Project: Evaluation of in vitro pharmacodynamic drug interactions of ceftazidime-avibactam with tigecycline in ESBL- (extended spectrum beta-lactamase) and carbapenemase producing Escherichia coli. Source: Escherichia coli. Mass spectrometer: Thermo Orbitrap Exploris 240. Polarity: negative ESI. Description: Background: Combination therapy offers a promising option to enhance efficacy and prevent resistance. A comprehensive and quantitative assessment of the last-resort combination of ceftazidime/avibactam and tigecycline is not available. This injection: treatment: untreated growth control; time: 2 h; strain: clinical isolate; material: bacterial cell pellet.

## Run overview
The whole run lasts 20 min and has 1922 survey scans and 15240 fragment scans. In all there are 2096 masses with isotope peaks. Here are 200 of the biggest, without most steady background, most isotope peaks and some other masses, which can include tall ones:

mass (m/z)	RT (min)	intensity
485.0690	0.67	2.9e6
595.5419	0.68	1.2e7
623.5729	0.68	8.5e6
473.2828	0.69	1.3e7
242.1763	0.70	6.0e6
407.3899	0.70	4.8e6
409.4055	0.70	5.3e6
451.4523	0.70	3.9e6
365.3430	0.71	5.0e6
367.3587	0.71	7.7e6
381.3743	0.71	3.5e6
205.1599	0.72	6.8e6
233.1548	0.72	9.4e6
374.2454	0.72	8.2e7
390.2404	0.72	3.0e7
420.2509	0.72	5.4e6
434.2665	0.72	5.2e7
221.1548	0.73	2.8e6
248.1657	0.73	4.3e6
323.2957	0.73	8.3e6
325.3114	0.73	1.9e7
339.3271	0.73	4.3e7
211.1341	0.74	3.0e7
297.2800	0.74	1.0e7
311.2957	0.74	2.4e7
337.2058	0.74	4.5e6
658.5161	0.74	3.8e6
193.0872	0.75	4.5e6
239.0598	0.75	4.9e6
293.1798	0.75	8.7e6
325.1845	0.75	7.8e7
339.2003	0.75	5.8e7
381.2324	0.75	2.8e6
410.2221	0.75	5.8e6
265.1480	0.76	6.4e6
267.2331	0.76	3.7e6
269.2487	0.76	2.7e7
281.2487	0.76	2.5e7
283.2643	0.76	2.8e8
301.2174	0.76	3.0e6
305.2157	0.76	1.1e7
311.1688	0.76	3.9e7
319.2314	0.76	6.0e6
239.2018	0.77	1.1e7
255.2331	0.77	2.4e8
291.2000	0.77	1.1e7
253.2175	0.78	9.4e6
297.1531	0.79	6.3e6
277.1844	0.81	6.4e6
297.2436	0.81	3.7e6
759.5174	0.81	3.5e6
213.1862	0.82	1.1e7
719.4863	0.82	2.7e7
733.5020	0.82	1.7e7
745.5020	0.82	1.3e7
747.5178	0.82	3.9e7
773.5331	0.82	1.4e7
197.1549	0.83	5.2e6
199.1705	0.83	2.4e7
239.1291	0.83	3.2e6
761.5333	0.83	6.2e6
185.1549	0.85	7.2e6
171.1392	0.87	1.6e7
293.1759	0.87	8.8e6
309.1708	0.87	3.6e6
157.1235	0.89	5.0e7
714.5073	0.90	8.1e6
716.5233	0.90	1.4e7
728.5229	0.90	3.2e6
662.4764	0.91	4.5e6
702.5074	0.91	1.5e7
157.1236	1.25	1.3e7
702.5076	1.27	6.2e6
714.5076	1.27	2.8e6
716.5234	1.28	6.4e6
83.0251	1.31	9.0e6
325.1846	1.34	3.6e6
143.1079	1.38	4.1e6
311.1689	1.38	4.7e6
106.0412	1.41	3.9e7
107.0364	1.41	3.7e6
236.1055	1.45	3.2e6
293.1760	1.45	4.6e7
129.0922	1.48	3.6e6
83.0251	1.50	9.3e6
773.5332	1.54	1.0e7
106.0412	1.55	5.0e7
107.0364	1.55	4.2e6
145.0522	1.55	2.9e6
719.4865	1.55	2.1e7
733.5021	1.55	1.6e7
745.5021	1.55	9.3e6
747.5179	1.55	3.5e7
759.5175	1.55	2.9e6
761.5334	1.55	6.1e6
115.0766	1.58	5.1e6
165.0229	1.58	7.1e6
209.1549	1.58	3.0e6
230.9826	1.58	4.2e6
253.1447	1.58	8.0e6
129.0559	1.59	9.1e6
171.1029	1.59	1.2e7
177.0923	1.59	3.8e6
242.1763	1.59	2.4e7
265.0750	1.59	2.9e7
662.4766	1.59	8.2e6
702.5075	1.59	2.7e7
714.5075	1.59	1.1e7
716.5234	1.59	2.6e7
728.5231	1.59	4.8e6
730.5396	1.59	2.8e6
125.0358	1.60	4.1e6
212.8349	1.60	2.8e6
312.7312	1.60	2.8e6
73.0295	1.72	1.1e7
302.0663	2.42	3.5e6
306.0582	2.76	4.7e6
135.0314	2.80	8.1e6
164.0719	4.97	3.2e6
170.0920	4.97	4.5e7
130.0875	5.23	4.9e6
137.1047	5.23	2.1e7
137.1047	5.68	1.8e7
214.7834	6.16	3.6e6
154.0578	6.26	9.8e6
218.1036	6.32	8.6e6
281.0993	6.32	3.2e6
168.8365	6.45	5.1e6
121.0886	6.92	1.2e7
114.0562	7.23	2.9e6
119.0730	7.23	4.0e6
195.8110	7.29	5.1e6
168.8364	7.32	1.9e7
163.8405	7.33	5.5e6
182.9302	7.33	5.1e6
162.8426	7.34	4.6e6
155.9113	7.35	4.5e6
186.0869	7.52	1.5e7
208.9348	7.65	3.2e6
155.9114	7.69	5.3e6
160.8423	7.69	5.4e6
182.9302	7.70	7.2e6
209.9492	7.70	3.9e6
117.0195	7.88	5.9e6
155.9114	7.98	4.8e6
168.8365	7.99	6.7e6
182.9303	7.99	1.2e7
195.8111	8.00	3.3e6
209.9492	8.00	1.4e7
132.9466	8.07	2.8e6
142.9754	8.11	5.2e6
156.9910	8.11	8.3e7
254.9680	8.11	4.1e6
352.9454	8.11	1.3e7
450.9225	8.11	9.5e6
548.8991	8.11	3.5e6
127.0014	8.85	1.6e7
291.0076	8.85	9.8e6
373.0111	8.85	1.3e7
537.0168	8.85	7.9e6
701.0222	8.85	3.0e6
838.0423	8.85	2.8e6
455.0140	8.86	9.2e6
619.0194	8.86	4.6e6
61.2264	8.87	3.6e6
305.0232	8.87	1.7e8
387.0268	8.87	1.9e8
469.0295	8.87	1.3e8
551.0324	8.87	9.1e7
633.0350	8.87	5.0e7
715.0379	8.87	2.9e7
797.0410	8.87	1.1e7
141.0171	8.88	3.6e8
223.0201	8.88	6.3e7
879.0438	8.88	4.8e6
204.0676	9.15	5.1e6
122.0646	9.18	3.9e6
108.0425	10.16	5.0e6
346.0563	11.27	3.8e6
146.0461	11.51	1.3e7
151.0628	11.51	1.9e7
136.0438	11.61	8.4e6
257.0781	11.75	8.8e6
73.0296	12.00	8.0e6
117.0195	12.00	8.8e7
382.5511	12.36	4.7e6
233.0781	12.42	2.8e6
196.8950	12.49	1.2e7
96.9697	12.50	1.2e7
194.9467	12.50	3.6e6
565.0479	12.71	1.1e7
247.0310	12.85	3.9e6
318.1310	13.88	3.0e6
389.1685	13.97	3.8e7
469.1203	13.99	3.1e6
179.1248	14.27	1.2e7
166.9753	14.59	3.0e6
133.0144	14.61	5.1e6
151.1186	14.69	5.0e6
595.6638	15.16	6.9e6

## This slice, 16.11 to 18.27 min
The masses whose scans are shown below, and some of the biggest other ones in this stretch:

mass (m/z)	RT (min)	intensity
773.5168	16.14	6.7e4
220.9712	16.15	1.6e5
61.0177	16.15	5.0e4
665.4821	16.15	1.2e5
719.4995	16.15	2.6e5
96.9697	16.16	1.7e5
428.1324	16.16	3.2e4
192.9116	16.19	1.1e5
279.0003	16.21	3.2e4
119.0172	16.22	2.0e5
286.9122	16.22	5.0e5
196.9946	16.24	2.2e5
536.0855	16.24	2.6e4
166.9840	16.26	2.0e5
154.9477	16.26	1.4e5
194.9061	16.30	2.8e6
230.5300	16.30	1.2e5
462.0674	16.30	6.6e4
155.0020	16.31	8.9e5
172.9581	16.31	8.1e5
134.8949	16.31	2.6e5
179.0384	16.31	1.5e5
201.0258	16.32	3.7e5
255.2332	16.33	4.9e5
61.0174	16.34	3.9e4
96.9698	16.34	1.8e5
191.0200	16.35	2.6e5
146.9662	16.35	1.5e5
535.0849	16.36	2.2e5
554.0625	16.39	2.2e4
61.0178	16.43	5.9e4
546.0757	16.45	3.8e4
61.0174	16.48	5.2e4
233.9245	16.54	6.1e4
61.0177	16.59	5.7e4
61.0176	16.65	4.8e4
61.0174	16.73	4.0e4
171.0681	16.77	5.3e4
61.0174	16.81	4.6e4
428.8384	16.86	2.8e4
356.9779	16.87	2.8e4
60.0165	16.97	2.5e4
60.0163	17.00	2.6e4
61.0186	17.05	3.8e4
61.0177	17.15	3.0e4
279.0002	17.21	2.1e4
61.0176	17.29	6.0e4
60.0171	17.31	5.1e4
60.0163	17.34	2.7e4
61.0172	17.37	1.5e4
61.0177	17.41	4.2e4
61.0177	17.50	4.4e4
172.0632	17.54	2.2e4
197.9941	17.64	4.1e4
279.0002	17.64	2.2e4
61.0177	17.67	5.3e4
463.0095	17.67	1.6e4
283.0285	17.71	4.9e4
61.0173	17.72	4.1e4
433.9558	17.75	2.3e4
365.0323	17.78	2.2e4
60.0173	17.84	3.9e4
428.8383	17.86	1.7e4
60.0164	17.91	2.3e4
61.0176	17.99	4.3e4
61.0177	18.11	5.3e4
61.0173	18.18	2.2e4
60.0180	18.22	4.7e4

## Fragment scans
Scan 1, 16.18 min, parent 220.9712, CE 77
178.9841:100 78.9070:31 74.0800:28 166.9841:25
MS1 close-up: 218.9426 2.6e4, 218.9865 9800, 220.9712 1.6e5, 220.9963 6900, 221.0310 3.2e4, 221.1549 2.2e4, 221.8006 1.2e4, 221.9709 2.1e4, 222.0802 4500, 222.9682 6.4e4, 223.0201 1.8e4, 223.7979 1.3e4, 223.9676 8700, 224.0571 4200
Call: Reads as inorganic or metal-containing ion.

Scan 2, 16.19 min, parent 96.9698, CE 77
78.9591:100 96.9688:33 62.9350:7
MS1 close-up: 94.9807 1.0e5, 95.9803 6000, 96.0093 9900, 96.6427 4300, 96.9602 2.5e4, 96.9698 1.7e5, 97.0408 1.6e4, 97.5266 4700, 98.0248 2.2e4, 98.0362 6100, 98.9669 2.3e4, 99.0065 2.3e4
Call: The ion is CH2ClO3-. A better scan would help confirm this.
Chance of each structure for CH3ClO3 [M-H]-: 0.22 chloromethanetriol, OC(O)(O)Cl; 0.78 not listed
Annotated peaks: 78.9591 = CClO2-; 96.9688 = CH2ClO3- (precursor)

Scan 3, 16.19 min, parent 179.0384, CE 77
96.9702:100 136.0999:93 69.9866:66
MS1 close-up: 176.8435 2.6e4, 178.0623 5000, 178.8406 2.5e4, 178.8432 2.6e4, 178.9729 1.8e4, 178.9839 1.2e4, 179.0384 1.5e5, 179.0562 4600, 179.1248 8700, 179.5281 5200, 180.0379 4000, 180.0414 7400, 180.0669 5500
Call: Best ion formula, uncertain: C6H11O4S-. A better scan would help confirm this. Much of the strong signal is not assigned to this ion.

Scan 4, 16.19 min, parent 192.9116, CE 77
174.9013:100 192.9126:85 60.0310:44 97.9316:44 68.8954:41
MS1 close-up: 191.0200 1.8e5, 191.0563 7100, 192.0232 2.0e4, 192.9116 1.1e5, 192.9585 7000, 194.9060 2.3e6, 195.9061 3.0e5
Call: Reads as inorganic or metal-containing ion.

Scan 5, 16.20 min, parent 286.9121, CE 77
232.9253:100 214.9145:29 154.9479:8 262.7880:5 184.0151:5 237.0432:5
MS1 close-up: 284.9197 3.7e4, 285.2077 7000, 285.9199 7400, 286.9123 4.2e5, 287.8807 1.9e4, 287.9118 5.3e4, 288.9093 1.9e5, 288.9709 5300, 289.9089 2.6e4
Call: Reads as inorganic or metal-containing ion. A better scan would help confirm this.

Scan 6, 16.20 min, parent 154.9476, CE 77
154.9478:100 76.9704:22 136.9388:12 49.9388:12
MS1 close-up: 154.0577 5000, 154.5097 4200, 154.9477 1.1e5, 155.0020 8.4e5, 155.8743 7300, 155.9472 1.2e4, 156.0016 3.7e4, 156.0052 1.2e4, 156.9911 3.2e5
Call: Best ion formula, uncertain: C2H3O4S2-. A better scan would help confirm this. The spectrum may be mixed.

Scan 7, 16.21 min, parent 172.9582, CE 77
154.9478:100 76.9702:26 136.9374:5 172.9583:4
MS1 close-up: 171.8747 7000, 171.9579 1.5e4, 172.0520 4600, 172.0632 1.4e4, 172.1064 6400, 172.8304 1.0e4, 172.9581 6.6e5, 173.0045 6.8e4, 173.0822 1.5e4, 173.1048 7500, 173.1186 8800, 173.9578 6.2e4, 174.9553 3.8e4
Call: Best ion formula, uncertain: C2H5O5S2-. A better scan would help confirm this.
Annotated peaks: 76.9702 = CHO2S-; 136.9374 = C2HO3S2-; 154.9478 = C2H3O4S2-; 172.9583 = C2H5O5S2- (precursor)

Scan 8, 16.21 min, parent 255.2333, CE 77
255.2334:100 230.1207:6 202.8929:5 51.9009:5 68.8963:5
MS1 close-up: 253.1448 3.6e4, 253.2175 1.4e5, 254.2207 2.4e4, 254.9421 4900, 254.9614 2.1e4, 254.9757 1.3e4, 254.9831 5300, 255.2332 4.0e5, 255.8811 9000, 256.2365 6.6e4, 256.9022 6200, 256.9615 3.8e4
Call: The ion is C16H31O2-.

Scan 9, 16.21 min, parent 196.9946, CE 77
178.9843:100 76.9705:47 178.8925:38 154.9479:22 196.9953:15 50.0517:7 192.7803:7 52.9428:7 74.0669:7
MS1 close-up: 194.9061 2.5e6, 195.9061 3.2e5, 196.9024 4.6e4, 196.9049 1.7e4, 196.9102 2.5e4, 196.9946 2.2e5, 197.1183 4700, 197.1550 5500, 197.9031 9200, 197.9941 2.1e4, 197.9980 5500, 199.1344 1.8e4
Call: Reads as inorganic or metal-containing ion.

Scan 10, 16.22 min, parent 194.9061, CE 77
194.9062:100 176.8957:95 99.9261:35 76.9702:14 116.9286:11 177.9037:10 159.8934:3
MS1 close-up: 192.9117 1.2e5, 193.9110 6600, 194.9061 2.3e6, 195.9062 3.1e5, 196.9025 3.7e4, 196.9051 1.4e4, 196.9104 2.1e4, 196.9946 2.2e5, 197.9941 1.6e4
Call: Reads as inorganic or metal-containing ion.

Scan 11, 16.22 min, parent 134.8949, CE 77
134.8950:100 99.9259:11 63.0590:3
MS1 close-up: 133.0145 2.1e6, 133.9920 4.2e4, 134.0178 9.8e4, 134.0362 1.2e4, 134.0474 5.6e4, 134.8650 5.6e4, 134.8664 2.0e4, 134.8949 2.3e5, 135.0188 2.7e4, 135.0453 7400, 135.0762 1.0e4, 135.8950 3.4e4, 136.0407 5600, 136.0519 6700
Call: Reads as inorganic or metal-containing ion. A better scan would help confirm this.

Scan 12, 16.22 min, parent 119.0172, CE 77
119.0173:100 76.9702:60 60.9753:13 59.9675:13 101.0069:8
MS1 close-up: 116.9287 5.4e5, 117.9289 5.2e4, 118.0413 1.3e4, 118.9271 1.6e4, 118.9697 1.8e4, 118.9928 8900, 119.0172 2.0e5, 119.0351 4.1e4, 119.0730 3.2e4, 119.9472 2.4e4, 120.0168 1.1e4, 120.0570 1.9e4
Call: Best ion formula, uncertain: C4H7O2S-. Likely class: Sulfonyls.
Annotated peaks: 60.9753 = CHOS-; 76.9702 = CHO2S-; 101.0069 = C4H5OS-; 119.0173 = C4H7O2S- (precursor)

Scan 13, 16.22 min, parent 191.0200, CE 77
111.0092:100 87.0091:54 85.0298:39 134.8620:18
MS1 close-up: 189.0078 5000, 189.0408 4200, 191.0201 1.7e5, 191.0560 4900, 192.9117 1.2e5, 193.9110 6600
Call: Tentatively Citric acid, O=C(O)CC(O)(CC(=O)O)C(=O)O (C6H8O7, [M-H]-).
Chance of each structure for C6H8O7 [M-H]-: 0.53 Citric acid, O=C(O)CC(O)(CC(=O)O)C(=O)O; 0.47 not listed
Annotated peaks: 85.0298 = C4H5O2-; 87.0091 = C3H3O3-; 111.0092 = C5H3O3-

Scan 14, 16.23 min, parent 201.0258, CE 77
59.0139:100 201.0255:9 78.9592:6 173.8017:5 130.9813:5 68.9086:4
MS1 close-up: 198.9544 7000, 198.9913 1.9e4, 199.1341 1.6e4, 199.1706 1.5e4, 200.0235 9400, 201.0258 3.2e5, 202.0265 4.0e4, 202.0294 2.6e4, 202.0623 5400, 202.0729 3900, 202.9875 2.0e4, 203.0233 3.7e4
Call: Tentative formulas, best first: C5H13O4S2- 0.14. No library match.

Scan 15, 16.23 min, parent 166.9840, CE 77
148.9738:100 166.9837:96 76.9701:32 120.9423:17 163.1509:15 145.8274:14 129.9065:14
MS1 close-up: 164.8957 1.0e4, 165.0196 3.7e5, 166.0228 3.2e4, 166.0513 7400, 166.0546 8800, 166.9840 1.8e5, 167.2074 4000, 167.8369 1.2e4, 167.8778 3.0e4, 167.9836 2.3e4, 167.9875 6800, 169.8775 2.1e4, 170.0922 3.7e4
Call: Reads as inorganic or metal-containing ion.

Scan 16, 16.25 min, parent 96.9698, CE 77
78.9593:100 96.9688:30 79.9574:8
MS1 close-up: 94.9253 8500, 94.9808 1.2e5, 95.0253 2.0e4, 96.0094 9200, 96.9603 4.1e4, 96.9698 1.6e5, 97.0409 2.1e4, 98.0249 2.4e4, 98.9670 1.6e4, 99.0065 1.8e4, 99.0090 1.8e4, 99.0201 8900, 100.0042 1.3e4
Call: The ion is CH2ClO3-. A better scan would help confirm this.
Chance of each structure for CH3ClO3 [M-H]-: 0.23 chloromethanetriol, OC(O)(O)Cl; 0.77 not listed
Annotated peaks: 78.9593 = CClO2-; 96.9688 = CH2ClO3- (precursor)

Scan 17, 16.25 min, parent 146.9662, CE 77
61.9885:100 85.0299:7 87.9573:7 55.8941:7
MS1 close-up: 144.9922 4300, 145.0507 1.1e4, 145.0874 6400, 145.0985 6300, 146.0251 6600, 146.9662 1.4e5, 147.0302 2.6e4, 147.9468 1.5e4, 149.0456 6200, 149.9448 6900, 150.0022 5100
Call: Reads as inorganic or metal-containing ion. A better scan would help confirm this.

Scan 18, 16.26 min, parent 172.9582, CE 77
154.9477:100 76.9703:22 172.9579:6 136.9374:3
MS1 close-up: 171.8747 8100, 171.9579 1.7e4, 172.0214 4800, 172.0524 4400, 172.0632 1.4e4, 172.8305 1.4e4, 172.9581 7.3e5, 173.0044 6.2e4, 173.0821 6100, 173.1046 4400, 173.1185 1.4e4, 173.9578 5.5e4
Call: Best ion formula, uncertain: C2H5O5S2-. A better scan would help confirm this.
Annotated peaks: 76.9703 = CHO2S-; 154.9477 = C2H3O4S2-; 172.9579 = C2H5O5S2- (precursor)

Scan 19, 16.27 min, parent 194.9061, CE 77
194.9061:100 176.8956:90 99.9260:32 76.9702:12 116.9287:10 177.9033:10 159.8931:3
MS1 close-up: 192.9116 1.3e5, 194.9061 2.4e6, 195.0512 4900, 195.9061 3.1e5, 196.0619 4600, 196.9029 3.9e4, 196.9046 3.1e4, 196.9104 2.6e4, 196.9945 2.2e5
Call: Reads as inorganic or metal-containing ion.

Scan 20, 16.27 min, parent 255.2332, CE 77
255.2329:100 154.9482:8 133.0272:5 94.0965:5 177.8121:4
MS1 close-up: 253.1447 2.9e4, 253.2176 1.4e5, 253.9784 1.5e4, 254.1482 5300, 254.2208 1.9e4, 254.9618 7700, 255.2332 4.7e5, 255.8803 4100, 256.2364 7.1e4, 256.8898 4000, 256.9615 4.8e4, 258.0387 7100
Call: The ion is C16H31O2-.

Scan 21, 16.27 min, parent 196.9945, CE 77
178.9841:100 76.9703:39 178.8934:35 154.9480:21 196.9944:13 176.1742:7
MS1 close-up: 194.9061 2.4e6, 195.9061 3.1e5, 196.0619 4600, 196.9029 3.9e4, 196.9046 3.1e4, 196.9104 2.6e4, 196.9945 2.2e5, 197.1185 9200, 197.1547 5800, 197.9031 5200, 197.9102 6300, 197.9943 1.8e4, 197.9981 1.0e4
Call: Reads as inorganic or metal-containing ion.

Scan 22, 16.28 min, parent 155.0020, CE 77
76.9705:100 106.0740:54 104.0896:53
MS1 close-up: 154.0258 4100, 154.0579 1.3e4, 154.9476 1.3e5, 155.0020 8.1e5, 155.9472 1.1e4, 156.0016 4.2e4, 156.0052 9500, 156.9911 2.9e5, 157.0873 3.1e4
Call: Best ion formula, uncertain: C3H7O5S-.

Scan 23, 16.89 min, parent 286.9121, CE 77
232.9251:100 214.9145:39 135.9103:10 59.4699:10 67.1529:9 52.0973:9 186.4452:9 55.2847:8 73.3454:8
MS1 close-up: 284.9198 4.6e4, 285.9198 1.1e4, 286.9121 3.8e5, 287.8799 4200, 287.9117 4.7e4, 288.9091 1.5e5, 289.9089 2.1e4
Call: Reads as inorganic or metal-containing ion. A better scan would help confirm this.

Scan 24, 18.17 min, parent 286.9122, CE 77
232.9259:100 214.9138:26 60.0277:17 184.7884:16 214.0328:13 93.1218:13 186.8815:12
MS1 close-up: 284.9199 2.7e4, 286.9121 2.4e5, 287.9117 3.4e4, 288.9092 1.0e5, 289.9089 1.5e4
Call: Reads as inorganic or metal-containing ion.

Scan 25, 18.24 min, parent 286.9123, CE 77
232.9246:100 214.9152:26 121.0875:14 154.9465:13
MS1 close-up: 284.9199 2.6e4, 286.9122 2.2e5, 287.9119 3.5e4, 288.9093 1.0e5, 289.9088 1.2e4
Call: Reads as inorganic or metal-containing ion. A better scan would help confirm this.

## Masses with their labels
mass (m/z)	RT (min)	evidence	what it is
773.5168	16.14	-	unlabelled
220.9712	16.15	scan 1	probably an inorganic or metal-containing ion
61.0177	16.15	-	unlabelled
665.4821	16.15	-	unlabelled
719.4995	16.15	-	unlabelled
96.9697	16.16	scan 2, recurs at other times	probably CH2ClO3- (perhaps background, or a peak's tail)
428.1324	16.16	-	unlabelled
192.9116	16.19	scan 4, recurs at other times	probably an inorganic or metal-containing ion (perhaps background, or a peak's tail)
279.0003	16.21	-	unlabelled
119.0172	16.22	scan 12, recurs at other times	tentatively C4H7O2S- (perhaps background, or a peak's tail)
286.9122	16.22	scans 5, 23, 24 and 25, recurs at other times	probably an inorganic or metal-containing ion (perhaps background, or a peak's tail)
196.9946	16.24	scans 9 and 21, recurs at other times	probably an inorganic or metal-containing ion (perhaps background, or a peak's tail)
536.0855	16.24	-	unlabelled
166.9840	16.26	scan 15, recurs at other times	probably an inorganic or metal-containing ion (perhaps background, or a peak's tail)
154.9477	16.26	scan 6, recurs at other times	tentatively C2H3O4S2- (the spectrum may be mixed) (perhaps background, or a peak's tail)
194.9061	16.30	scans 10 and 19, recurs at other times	probably an inorganic or metal-containing ion (perhaps background, or a peak's tail)
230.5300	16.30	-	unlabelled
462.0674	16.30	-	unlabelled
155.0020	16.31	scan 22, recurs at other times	tentatively C3H7O5S- (perhaps background, or a peak's tail)
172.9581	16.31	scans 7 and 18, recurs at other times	tentatively C2H5O5S2- (perhaps background, or a peak's tail)
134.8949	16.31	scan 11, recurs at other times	probably an inorganic or metal-containing ion (perhaps background, or a peak's tail)
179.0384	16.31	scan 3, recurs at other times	tentatively C6H11O4S- (the spectrum may be mixed) (perhaps background, or a peak's tail)
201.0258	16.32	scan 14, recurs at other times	unlabelled (perhaps background, or a peak's tail)
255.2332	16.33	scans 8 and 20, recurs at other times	probably C16H31O2- (perhaps background, or a peak's tail)
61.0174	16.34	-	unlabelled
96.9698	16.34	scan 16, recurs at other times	probably CH2ClO3- (perhaps background, or a peak's tail)
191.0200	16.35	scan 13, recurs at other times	tentatively Citric acid, C6H8O7 [M-H]- (perhaps background, or a peak's tail)
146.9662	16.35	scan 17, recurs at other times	probably an inorganic or metal-containing ion (perhaps background, or a peak's tail)
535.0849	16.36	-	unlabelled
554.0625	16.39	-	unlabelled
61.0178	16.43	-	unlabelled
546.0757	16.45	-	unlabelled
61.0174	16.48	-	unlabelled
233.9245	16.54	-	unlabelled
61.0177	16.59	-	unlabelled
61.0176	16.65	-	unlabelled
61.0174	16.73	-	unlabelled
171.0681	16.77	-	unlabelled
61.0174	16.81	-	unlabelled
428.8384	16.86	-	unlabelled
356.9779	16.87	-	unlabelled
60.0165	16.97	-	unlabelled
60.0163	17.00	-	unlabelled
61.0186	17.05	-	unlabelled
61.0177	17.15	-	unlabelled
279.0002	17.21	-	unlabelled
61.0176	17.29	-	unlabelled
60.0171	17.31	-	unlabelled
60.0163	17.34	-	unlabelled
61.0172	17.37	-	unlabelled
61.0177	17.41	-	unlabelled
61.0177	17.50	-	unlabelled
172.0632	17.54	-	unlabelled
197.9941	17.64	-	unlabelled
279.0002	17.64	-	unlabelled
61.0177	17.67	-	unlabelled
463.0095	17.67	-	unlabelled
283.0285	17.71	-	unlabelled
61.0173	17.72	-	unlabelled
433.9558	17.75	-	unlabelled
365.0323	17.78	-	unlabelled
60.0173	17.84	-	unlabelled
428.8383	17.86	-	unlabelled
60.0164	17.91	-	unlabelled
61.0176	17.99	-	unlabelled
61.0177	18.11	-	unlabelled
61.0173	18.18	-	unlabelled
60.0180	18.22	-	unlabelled